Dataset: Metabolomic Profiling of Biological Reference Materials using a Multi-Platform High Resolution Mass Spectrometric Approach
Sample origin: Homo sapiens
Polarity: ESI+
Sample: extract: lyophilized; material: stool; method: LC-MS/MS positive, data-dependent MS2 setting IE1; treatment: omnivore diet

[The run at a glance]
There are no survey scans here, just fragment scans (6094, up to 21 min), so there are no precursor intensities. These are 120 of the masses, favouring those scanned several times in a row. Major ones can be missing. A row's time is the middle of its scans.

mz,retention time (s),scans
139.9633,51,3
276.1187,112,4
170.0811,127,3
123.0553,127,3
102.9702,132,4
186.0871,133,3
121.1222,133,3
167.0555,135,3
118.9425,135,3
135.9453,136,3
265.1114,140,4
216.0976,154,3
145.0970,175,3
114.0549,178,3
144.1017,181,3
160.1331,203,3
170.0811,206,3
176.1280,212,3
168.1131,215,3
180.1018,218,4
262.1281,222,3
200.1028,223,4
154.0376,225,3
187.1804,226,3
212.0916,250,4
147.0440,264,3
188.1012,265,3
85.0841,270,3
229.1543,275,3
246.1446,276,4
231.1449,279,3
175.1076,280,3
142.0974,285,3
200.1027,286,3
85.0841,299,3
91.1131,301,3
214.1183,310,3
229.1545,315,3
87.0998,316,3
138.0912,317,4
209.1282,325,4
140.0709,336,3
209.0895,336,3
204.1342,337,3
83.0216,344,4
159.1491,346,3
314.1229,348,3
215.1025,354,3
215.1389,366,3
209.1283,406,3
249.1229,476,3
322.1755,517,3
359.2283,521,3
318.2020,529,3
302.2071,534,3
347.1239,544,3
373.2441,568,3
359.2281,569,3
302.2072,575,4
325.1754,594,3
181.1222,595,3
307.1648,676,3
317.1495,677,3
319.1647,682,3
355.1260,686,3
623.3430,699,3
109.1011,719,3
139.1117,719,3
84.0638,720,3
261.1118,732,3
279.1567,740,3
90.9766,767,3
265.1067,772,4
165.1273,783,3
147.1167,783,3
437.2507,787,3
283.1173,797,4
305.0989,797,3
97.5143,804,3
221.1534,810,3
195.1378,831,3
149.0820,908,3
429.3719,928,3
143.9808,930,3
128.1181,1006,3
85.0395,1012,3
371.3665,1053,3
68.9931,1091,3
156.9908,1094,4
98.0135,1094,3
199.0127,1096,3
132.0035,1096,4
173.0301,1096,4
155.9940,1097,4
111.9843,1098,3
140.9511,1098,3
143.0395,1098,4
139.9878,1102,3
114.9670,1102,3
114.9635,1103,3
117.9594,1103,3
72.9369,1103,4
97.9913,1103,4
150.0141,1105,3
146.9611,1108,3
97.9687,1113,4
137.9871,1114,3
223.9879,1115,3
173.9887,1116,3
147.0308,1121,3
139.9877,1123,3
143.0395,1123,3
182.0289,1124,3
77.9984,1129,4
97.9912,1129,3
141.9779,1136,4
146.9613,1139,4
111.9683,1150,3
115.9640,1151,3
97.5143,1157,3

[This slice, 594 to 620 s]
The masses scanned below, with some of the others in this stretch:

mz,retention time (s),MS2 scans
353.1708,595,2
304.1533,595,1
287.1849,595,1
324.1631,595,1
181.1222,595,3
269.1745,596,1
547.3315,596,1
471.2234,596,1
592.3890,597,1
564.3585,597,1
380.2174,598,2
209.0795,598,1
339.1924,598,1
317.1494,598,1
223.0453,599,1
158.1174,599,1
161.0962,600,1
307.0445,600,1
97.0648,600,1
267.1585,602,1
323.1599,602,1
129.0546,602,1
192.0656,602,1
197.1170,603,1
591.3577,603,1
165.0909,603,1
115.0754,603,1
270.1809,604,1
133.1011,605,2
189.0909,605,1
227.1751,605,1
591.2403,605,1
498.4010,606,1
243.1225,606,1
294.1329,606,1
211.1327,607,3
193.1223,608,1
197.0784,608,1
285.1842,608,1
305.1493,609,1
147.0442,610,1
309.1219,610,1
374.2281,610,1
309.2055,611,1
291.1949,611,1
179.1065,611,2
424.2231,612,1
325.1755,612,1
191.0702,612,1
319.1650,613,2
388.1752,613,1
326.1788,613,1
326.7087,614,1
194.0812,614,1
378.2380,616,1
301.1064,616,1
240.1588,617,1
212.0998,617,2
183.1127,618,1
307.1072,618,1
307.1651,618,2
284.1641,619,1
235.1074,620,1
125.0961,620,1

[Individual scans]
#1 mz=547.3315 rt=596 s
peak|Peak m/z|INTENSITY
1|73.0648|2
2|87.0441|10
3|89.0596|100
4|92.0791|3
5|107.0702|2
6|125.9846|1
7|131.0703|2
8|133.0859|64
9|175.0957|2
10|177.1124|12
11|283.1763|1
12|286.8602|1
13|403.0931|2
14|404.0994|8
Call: Likely dodecaethylene glycol, OCCOCCOCCOCCOCCOCCOCCOCCOCCOCCOCCOCCO (C24H50O13, [M+H]+).
Peaks: 177.1124 = C8H17O4+ (*CCOCCOCCOCCO) | 133.0859 = C6H13O3+ (*CCOCCOCCO) | 89.0596 = C4H9O2+ (*CCOCCO) | 87.0441 = C4H7O2+
Chance of each structure for C24H50O13 [M+H]+: dodecaethylene glycol, OCCOCCOCCOCCOCCOCCOCCOCCOCCOCCOCCOCCO: 0.84 | something else: 0.16

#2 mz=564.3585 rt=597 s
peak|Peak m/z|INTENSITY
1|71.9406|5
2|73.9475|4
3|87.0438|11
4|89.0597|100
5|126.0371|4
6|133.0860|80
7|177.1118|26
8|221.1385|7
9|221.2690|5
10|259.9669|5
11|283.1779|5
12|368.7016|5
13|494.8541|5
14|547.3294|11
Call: Elutes with scan 1, and together they fit one molecule, C24H50O13, as [M+H]+ there and [M+NH4]+ here. [M+NH4]+ of C24H50O13. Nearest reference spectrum dodecaethylene glycol, OCCOCCOCCOCCOCCOCCOCCOCCOCCOCCOCCOCCO; the fit is partial, so an isomer is as likely.
Peaks: 221.1385 = C10H21O5+ | 177.1118 = C8H17O4+ | 133.0860 = C6H13O3+ | 89.0597 = C4H9O2+ | 87.0438 = C4H7O2+

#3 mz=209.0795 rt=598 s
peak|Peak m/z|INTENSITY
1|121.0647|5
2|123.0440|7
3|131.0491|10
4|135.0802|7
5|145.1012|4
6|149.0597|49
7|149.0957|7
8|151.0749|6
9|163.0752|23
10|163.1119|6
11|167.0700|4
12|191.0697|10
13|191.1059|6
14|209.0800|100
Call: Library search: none. No confident formula. Losses from the precursor: H2O to 191.0697, CH2O2 to 163.0752, C2H2O3 to 135.0802. By mass alone: 149.0957 C10H13O+, 135.0802 C9H11O+, 123.0440 C7H7O2+, 121.0647 C8H9O+.

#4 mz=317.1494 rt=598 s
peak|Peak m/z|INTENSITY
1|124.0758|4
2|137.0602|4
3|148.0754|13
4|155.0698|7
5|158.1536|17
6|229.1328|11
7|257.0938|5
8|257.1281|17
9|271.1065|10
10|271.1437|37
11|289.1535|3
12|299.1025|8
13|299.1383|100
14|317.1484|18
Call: Likely formula C17H20N2O4 ([M+H]+, ion C17H21N2O4+).
Peaks: 317.1484 = C17H21N2O4+ (precursor) | 299.1383 = C17H19N2O3+ | 271.1437 = C16H19N2O2+ | 257.1281 = C15H17N2O2+ | 229.1328 = C14H17N2O+ | 155.0698 = C8H11O3+ | 148.0754 = C9H10NO+ | 124.0758 = C7H10NO+

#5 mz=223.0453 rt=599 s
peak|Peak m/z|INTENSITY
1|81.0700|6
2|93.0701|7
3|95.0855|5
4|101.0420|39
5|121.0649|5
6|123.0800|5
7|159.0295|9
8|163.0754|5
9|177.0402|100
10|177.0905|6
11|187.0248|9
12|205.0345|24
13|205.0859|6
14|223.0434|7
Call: Likely formula C8H14O3S2 ([M+H]+, ion C8H15O3S2+).
Peaks: 223.0434 = C8H15O3S2+ (precursor) | 205.0345 = C8H13O2S2+ | 187.0248 = C8H11OS2+ | 177.0402 = C7H13OS2+ | 159.0295 = C7H11S2+ | 123.0800 = C8H11O+ | 121.0649 = C8H9O+ | 101.0420 = C5H9S+ | 95.0855 = C7H11+ | 93.0701 = C7H9+ | 81.0700 = C6H9+
Chance of each structure for C8H14O3S2 [M+H]+: O=C(O)C(O)CCCC1CCSS1 (in silico): 0.16 | 5-(1-oxodithiolan-3-yl)pentanoic acid, O=C(O)CCCCC1CC[S+]([O-])S1: 0.07 | 2-(dithiolan-4-yl)-2-hydroxypentanoic acid, CCCC(O)(C(=O)O)C1CSSC1: 0.03 | 5-(2-oxodithiolan-3-yl)pentanoic acid, O=C(O)CCCCC1CCS[S+]1[O-]: 0.03 | 5-(5-hydroxydithiolan-3-yl)pentanoic acid, O=C(O)CCCCC1CC(O)SS1: 0.03 | something else: 0.68

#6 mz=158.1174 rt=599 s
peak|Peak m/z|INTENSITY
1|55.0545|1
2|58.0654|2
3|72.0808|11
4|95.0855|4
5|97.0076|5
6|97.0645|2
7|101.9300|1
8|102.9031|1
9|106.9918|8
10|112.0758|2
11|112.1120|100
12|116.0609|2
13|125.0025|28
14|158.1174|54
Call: Composition C8H16NO2+; not identified further.
Peaks: 158.1174 = C8H16NO2+ (precursor) | 112.1120 = C7H14N+ | 72.0808 = C4H10N+
Chance of each structure for C8H15NO2 [M+H]+: 2-aminooct-5-enoic acid, CCC=CCCC(N)C(=O)O: 0.14 | 5-propylpyrrolidine-2-carboxylic acid, CCCC1CCC(C(=O)O)N1: 0.04 | something else: 0.82

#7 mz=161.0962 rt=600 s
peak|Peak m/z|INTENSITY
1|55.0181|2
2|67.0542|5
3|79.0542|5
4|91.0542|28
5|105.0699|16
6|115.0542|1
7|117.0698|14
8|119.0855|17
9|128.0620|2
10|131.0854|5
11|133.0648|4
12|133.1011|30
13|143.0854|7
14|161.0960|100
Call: Composition C11H13O+; not identified further.
Peaks: 161.0960 = C11H13O+ (precursor) | 143.0854 = C11H11+ | 133.1011 = C10H13+ | 133.0648 = C9H9O+ | 131.0854 = C10H11+ | 119.0855 = C9H11+ | 117.0698 = C9H9+ | 115.0542 = C9H7+ | 105.0699 = C8H9+ | 91.0542 = C7H7+ | 79.0542 = C6H7+ | 67.0542 = C5H7+ | 55.0181 = C3H3O+

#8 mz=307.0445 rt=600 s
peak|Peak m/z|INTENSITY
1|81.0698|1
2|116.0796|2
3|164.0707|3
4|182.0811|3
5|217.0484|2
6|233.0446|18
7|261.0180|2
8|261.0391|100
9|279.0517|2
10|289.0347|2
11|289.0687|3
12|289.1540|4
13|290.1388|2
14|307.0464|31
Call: Composition C14H11O8+; not identified further.
Peaks: 307.0464 = C14H11O8+ (precursor) | 261.0391 = C13H9O6+ | 233.0446 = C12H9O5+

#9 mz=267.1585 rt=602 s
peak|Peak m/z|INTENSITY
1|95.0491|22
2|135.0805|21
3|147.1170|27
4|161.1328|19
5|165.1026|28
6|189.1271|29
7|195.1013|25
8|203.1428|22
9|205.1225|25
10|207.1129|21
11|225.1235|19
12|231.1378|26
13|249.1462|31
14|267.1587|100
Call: Composition C15H23O4+; not identified further.
Peaks: 267.1587 = C15H23O4+ (precursor) | 231.1378 = C15H19O2+ | 205.1225 = C13H17O2+ | 203.1428 = C14H19O+ | 195.1013 = C11H15O3+ | 189.1271 = C13H17O+ | 161.1328 = C12H17+ | 147.1170 = C11H15+ | 135.0805 = C9H11O+ | 95.0491 = C6H7O+

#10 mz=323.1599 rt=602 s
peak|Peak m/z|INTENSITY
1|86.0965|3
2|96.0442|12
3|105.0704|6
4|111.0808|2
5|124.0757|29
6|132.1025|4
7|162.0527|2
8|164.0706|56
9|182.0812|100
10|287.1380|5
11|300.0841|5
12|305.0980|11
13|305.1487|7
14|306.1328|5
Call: Tentative composition C16H23N2O5+.
Peaks: 306.1328 = C16H20NO5+ | 305.1487 = C16H21N2O4+ | 287.1380 = C16H19N2O3+ | 182.0812 = C9H12NO3+ | 164.0706 = C9H10NO2+ | 124.0757 = C7H10NO+ | 105.0704 = C8H9+ | 96.0442 = C5H6NO+

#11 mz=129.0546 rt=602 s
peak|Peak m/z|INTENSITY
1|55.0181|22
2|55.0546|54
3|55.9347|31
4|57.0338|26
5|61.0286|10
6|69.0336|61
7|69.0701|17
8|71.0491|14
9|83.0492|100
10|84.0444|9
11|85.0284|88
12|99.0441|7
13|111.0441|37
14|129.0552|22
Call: Composition C6H9O3+; not identified further.
Peaks: 129.0552 = C6H9O3+ (precursor) | 111.0441 = C6H7O2+ | 99.0441 = C5H7O2+ | 85.0284 = C4H5O2+ | 83.0492 = C5H7O+ | 71.0491 = C4H7O+ | 69.0336 = C4H5O+ | 61.0286 = C2H5O2+ | 57.0338 = C3H5O+ | 55.0546 = C4H7+ | 55.0181 = C3H3O+

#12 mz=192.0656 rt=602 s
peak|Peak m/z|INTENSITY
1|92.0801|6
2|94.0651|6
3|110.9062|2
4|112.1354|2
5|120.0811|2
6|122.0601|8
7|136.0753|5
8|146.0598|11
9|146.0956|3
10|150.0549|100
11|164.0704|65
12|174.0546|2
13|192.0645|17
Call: Composition C10H10NO3+; not identified further.
Peaks: 192.0645 = C10H10NO3+ (precursor) | 164.0704 = C9H10NO2+ | 150.0549 = C8H8NO2+ | 146.0598 = C9H8NO+ | 136.0753 = C8H10NO+ | 122.0601 = C7H8NO+ | 94.0651 = C6H8N+

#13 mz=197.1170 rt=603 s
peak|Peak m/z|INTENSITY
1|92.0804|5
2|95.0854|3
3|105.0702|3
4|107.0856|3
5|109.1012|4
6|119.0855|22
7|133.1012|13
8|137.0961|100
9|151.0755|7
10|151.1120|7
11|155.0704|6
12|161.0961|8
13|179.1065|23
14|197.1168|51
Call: Composition C11H17O3+; not identified further.
Peaks: 197.1168 = C11H17O3+ (precursor) | 179.1065 = C11H15O2+ | 161.0961 = C11H13O+ | 155.0704 = C8H11O3+ | 151.1120 = C10H15O+ | 151.0755 = C9H11O2+ | 137.0961 = C9H13O+ | 133.1012 = C10H13+ | 119.0855 = C9H11+ | 109.1012 = C8H13+

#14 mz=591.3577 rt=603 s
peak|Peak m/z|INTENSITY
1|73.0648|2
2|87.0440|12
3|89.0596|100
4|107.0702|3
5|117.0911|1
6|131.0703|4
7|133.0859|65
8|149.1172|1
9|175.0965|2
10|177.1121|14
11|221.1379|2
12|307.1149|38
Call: HO-PEG13-OH, OCCOCCOCCOCCOCCOCCOCCOCCOCCOCCOCCOCCOCCO; C26H54O14, [M+H]+. No standard was run. Likely class: Organooxygen compounds.
Peaks: 177.1121 = C8H17O4+ (*CCOCCOCCOCCO) | 133.0859 = C6H13O3+ (*CCOCCOCCO) | 131.0703 = C6H11O3+ | 89.0596 = C4H9O2+ (*CCOCCO) | 87.0440 = C4H7O2+
Chance of each structure for C26H54O14 [M+H]+: HO-PEG13-OH, OCCOCCOCCOCCOCCOCCOCCOCCOCCOCCOCCOCCOCCO: 0.96 | something else: 0.04

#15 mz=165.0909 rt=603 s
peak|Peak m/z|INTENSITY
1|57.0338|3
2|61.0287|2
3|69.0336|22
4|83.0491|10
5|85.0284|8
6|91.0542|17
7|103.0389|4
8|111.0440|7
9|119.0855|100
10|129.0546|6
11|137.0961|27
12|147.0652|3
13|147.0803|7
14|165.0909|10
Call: Composition C10H13O2+; not identified further.
Peaks: 165.0909 = C10H13O2+ (precursor) | 147.0803 = C10H11O+ | 137.0961 = C9H13O+ | 119.0855 = C9H11+ | 111.0440 = C6H7O2+ | 91.0542 = C7H7+ | 85.0284 = C4H5O2+ | 83.0491 = C5H7O+ | 69.0336 = C4H5O+

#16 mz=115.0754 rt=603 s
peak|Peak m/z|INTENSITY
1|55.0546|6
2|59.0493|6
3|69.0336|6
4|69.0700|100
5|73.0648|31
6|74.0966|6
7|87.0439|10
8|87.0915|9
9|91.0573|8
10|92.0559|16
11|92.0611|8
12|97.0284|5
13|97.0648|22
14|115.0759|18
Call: Likely formula C6H10O2 ([M+H]+, ion C6H11O2+). A better scan would help confirm this.
Peaks: 115.0759 = C6H11O2+ (precursor) | 97.0648 = C6H9O+ | 87.0439 = C4H7O2+ | 73.0648 = C4H9O+ | 69.0700 = C5H9+ | 69.0336 = C4H5O+ | 59.0493 = C3H7O+ | 55.0546 = C4H7+
Chance of each structure for C6H10O2 [M+H]+: Caprolactone, O=C1CCCCCO1: 0.30 | 5-Hexanolide, CC1CCCC(=O)O1: 0.07 | Gamma-Caprolactone, CCC1CCC(=O)O1: 0.05 | something else: 0.58

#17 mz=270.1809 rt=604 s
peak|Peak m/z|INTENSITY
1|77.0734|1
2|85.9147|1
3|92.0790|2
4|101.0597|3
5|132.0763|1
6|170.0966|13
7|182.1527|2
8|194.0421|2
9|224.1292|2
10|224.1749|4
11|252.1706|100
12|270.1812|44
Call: Likely formula C13H23N3O3 ([M+H]+, ion C13H24N3O3+).
Peaks: 270.1812 = C13H24N3O3+ (precursor) | 252.1706 = C13H22N3O2+ | 170.0966 = C12H12N+

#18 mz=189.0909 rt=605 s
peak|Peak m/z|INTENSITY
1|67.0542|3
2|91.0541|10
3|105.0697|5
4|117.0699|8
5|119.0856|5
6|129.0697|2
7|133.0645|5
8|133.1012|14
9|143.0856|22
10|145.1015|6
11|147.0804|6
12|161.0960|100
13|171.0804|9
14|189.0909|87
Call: Composition C12H13O2+; not identified further.
Peaks: 189.0909 = C12H13O2+ (precursor) | 171.0804 = C12H11O+ | 161.0960 = C11H13O+ | 147.0804 = C10H11O+ | 145.1015 = C11H13+ | 143.0856 = C11H11+ | 133.1012 = C10H13+ | 133.0645 = C9H9O+ | 119.0856 = C9H11+ | 117.0699 = C9H9+ | 105.0697 = C8H9+ | 91.0541 = C7H7+
Chance of each structure for C12H14O3 [M+H-H2O]+: 7-(5-oxocyclopenten-1-yl)hept-5-ynoic acid, O=C(O)CCCC#CCC1=CCCC1=O: 0.07 | 9-butylidene-8,10-dioxatricyclo[4.3.1.01,6]dec-4-en-7-one, CCCC=C1OC(=O)C23C=CCCC12O3: 0.03 | something else: 0.90

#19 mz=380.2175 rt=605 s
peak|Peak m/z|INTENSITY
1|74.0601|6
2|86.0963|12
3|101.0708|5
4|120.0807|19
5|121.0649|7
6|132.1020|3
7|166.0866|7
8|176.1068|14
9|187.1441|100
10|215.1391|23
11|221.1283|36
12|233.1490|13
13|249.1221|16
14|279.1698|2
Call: Likely formula C19H29N3O5 ([M+H]+, ion C19H30N3O5+).
Peaks: 233.1490 = C10H21N2O4+ | 221.1283 = C12H17N2O2+ | 215.1391 = C10H19N2O3+ | 187.1441 = C9H19N2O2+ | 176.1068 = C11H14NO+ | 166.0866 = C9H12NO2+ | 121.0649 = C8H9O+ | 120.0807 = C8H10N+ | 101.0708 = C4H9N2O+ | 86.0963 = C5H12N+ | 74.0601 = C3H8NO+
Chance of each structure for C19H29N3O5 [M+H]+: Thr-Phe-Ile, CCC(C)C(NC(=O)C(Cc1ccccc1)NC(=O)C(N)C(C)O)C(=O)O: 0.16 | Thr-Phe-Leu, CC(C)CC(NC(=O)C(Cc1ccccc1)NC(=O)C(N)C(C)O)C(=O)O: 0.05 | something else: 0.79

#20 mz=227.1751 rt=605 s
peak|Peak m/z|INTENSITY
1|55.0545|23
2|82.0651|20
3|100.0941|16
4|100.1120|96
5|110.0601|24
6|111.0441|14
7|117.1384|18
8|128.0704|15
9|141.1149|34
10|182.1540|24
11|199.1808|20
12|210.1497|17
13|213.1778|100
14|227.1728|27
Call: Composition C12H23N2O2+; not identified further.
Peaks: 227.1728 = C12H23N2O2+ (precursor) | 210.1497 = C12H20NO2+ | 199.1808 = C11H23N2O+ | 182.1540 = C11H20NO+ | 128.0704 = C6H10NO2+ | 117.1384 = C6H17N2+ | 111.0441 = C6H7O2+ | 110.0601 = C6H8NO+ | 100.1120 = C6H14N+ | 82.0651 = C5H8N+ | 55.0545 = C4H7+

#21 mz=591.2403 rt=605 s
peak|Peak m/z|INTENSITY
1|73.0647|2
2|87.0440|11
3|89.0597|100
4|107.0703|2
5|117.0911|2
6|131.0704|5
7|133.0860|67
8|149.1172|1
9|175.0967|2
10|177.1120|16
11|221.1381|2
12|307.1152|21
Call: Tentative composition C28H40NaO12+. Another ion of the same compound would help confirm this.
Peaks: 307.1152 = C14H20NaO6+ | 177.1120 = C8H17O4+ | 133.0860 = C6H13O3+ | 131.0704 = C6H11O3+ | 89.0597 = C4H9O2+ | 87.0440 = C4H7O2+

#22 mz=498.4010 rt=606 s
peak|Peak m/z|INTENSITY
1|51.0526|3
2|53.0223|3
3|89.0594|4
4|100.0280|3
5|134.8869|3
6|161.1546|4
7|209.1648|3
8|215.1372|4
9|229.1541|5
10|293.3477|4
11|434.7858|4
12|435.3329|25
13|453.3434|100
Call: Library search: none. No confident formula. Losses from the precursor: C2H7N to 453.3434.

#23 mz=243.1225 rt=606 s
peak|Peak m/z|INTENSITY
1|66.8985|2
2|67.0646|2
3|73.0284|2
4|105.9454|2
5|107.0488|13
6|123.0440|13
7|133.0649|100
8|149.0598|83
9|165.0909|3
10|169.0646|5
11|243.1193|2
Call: Likely formula C12H18O5 ([M+H]+, ion C12H19O5+).
Peaks: 149.0598 = C9H9O2+ | 133.0649 = C9H9O+ | 123.0440 = C7H7O2+ | 107.0488 = C7H7O+
Chance of each structure for C12H18O5 [M+H]+: OCC(O)COCC(O)COc1ccccc1 (in silico): 0.12 | something else: 0.88

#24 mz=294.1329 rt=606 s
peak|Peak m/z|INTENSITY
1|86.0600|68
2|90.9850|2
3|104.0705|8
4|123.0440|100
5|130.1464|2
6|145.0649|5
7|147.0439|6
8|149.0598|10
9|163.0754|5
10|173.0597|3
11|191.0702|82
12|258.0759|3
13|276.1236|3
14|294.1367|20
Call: Composition C15H20NO5+; not identified further.
Peaks: 294.1367 = C15H20NO5+ (precursor) | 191.0702 = C11H11O3+ | 163.0754 = C10H11O2+ | 149.0598 = C9H9O2+ | 147.0439 = C9H7O2+ | 145.0649 = C10H9O+ | 123.0440 = C7H7O2+ | 104.0705 = C4H10NO2+ | 86.0600 = C4H8NO+

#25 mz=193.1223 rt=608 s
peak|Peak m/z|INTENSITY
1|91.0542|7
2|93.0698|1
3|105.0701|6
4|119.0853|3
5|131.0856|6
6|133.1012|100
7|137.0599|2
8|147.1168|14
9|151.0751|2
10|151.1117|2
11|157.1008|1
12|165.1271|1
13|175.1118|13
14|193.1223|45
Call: Composition C12H17O2+; not identified further.
Peaks: 193.1223 = C12H17O2+ (precursor) | 175.1118 = C12H15O+ | 147.1168 = C11H15+ | 133.1012 = C10H13+ | 131.0856 = C10H11+ | 105.0701 = C8H9+ | 91.0542 = C7H7+

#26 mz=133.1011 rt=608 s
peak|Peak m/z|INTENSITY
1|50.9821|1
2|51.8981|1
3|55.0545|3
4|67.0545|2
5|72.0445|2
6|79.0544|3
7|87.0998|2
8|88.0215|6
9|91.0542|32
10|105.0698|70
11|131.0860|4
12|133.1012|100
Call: Composition C10H13+; not identified further.
Peaks: 133.1012 = C10H13+ (precursor) | 105.0698 = C8H9+ | 91.0542 = C7H7+ | 79.0544 = C6H7+ | 55.0545 = C4H7+

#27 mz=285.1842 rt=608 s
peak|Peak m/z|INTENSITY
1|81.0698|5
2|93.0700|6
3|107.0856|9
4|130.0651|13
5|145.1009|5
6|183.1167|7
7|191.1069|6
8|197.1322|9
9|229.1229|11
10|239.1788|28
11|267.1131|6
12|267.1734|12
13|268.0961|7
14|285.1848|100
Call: Composition C19H25O2+; not identified further.
Peaks: 285.1848 = C19H25O2+ (precursor) | 267.1734 = C19H23O+ | 239.1788 = C18H23+ | 229.1229 = C15H17O2+ | 197.1322 = C15H17+ | 191.1069 = C12H15O2+ | 183.1167 = C14H15+ | 145.1009 = C11H13+ | 107.0856 = C8H11+ | 93.0700 = C7H9+ | 81.0698 = C6H9+

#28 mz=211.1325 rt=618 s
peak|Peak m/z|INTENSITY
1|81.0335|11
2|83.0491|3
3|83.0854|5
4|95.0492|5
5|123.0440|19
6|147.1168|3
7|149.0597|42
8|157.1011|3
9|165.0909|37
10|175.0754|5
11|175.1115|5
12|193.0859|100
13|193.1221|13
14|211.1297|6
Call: Likely formula C12H18O3 ([M+H]+, ion C12H19O3+).
Peaks: 193.1221 = C12H17O2+ | 175.1115 = C12H15O+ | 165.0909 = C10H13O2+ | 149.0597 = C9H9O2+ | 123.0440 = C7H7O2+ | 95.0492 = C6H7O+ | 83.0854 = C6H11+ | 81.0335 = C5H5O+

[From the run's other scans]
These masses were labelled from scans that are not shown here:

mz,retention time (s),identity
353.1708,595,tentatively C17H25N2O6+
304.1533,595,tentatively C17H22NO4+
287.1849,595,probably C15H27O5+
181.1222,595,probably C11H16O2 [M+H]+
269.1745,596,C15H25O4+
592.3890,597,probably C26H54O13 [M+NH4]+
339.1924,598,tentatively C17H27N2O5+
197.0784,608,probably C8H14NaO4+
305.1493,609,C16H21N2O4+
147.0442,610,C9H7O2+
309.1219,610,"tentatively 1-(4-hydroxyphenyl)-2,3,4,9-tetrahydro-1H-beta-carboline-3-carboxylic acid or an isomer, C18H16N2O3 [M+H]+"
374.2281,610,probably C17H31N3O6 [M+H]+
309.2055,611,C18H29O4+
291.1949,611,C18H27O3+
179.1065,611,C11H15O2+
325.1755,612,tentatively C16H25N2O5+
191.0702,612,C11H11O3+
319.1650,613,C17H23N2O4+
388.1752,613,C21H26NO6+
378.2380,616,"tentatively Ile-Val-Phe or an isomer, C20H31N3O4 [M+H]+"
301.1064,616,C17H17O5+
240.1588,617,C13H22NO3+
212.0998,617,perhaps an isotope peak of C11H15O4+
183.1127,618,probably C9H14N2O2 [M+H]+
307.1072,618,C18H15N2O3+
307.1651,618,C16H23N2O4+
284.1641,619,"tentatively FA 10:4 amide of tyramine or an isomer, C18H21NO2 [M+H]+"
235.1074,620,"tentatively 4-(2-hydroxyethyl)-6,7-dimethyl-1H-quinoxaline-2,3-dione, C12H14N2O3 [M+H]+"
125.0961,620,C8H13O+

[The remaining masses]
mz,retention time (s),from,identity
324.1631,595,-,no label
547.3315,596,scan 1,"likely dodecaethylene glycol, C24H50O13 [M+H]+, usually a lab contaminant"
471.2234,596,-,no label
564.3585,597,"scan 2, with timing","probably [M+NH4]+ of the molecule that gives 547.3315 (likely dodecaethylene glycol), usually a lab contaminant"
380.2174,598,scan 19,probably C19H29N3O5 [M+H]+
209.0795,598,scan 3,no label
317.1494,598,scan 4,probably C17H20N2O4 [M+H]+
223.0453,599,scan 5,probably C8H14O3S2 [M+H]+
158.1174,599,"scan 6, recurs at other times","C8H16NO2+ (perhaps background, or a peak's tail)"
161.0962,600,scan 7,C11H13O+
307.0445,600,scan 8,C14H11O8+
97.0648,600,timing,probably [M+H-H2O]+ of the molecule that gives 115.0754 (C6H10O2)
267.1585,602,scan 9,C15H23O4+
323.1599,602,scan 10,tentatively C16H23N2O5+
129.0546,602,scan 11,C6H9O3+
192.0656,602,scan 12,C10H10NO3+
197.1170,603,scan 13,C11H17O3+
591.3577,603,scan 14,"HO-PEG13-OH, C26H54O14 [M+H]+, usually a lab contaminant"
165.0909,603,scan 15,C10H13O2+
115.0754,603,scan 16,probably C6H10O2 [M+H]+
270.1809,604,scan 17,probably C13H23N3O3 [M+H]+
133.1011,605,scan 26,C10H13+
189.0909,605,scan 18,C12H13O2+
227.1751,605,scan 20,C12H23N2O2+
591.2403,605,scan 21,tentatively C28H40NaO12+
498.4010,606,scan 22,no label
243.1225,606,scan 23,probably C12H18O5 [M+H]+
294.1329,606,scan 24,C15H20NO5+
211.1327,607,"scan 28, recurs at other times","probably C12H18O3 [M+H]+ (perhaps background, or a peak's tail)"
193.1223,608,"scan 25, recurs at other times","C12H17O2+ (perhaps background, or a peak's tail)"
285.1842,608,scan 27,C19H25O2+
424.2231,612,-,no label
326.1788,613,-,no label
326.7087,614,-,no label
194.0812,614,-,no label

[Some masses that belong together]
- At 596 s, 2 masses probably come from one molecule, likely dodecaethylene glycol (C24H50O13), usually a lab contaminant: 547.3315 [M+H]+ and 564.3585 [M+NH4]+.
- At 603 s, 2 masses probably come from one molecule, C6H10O2: 115.0754 [M+H]+ and 97.0648 [M+H-H2O]+.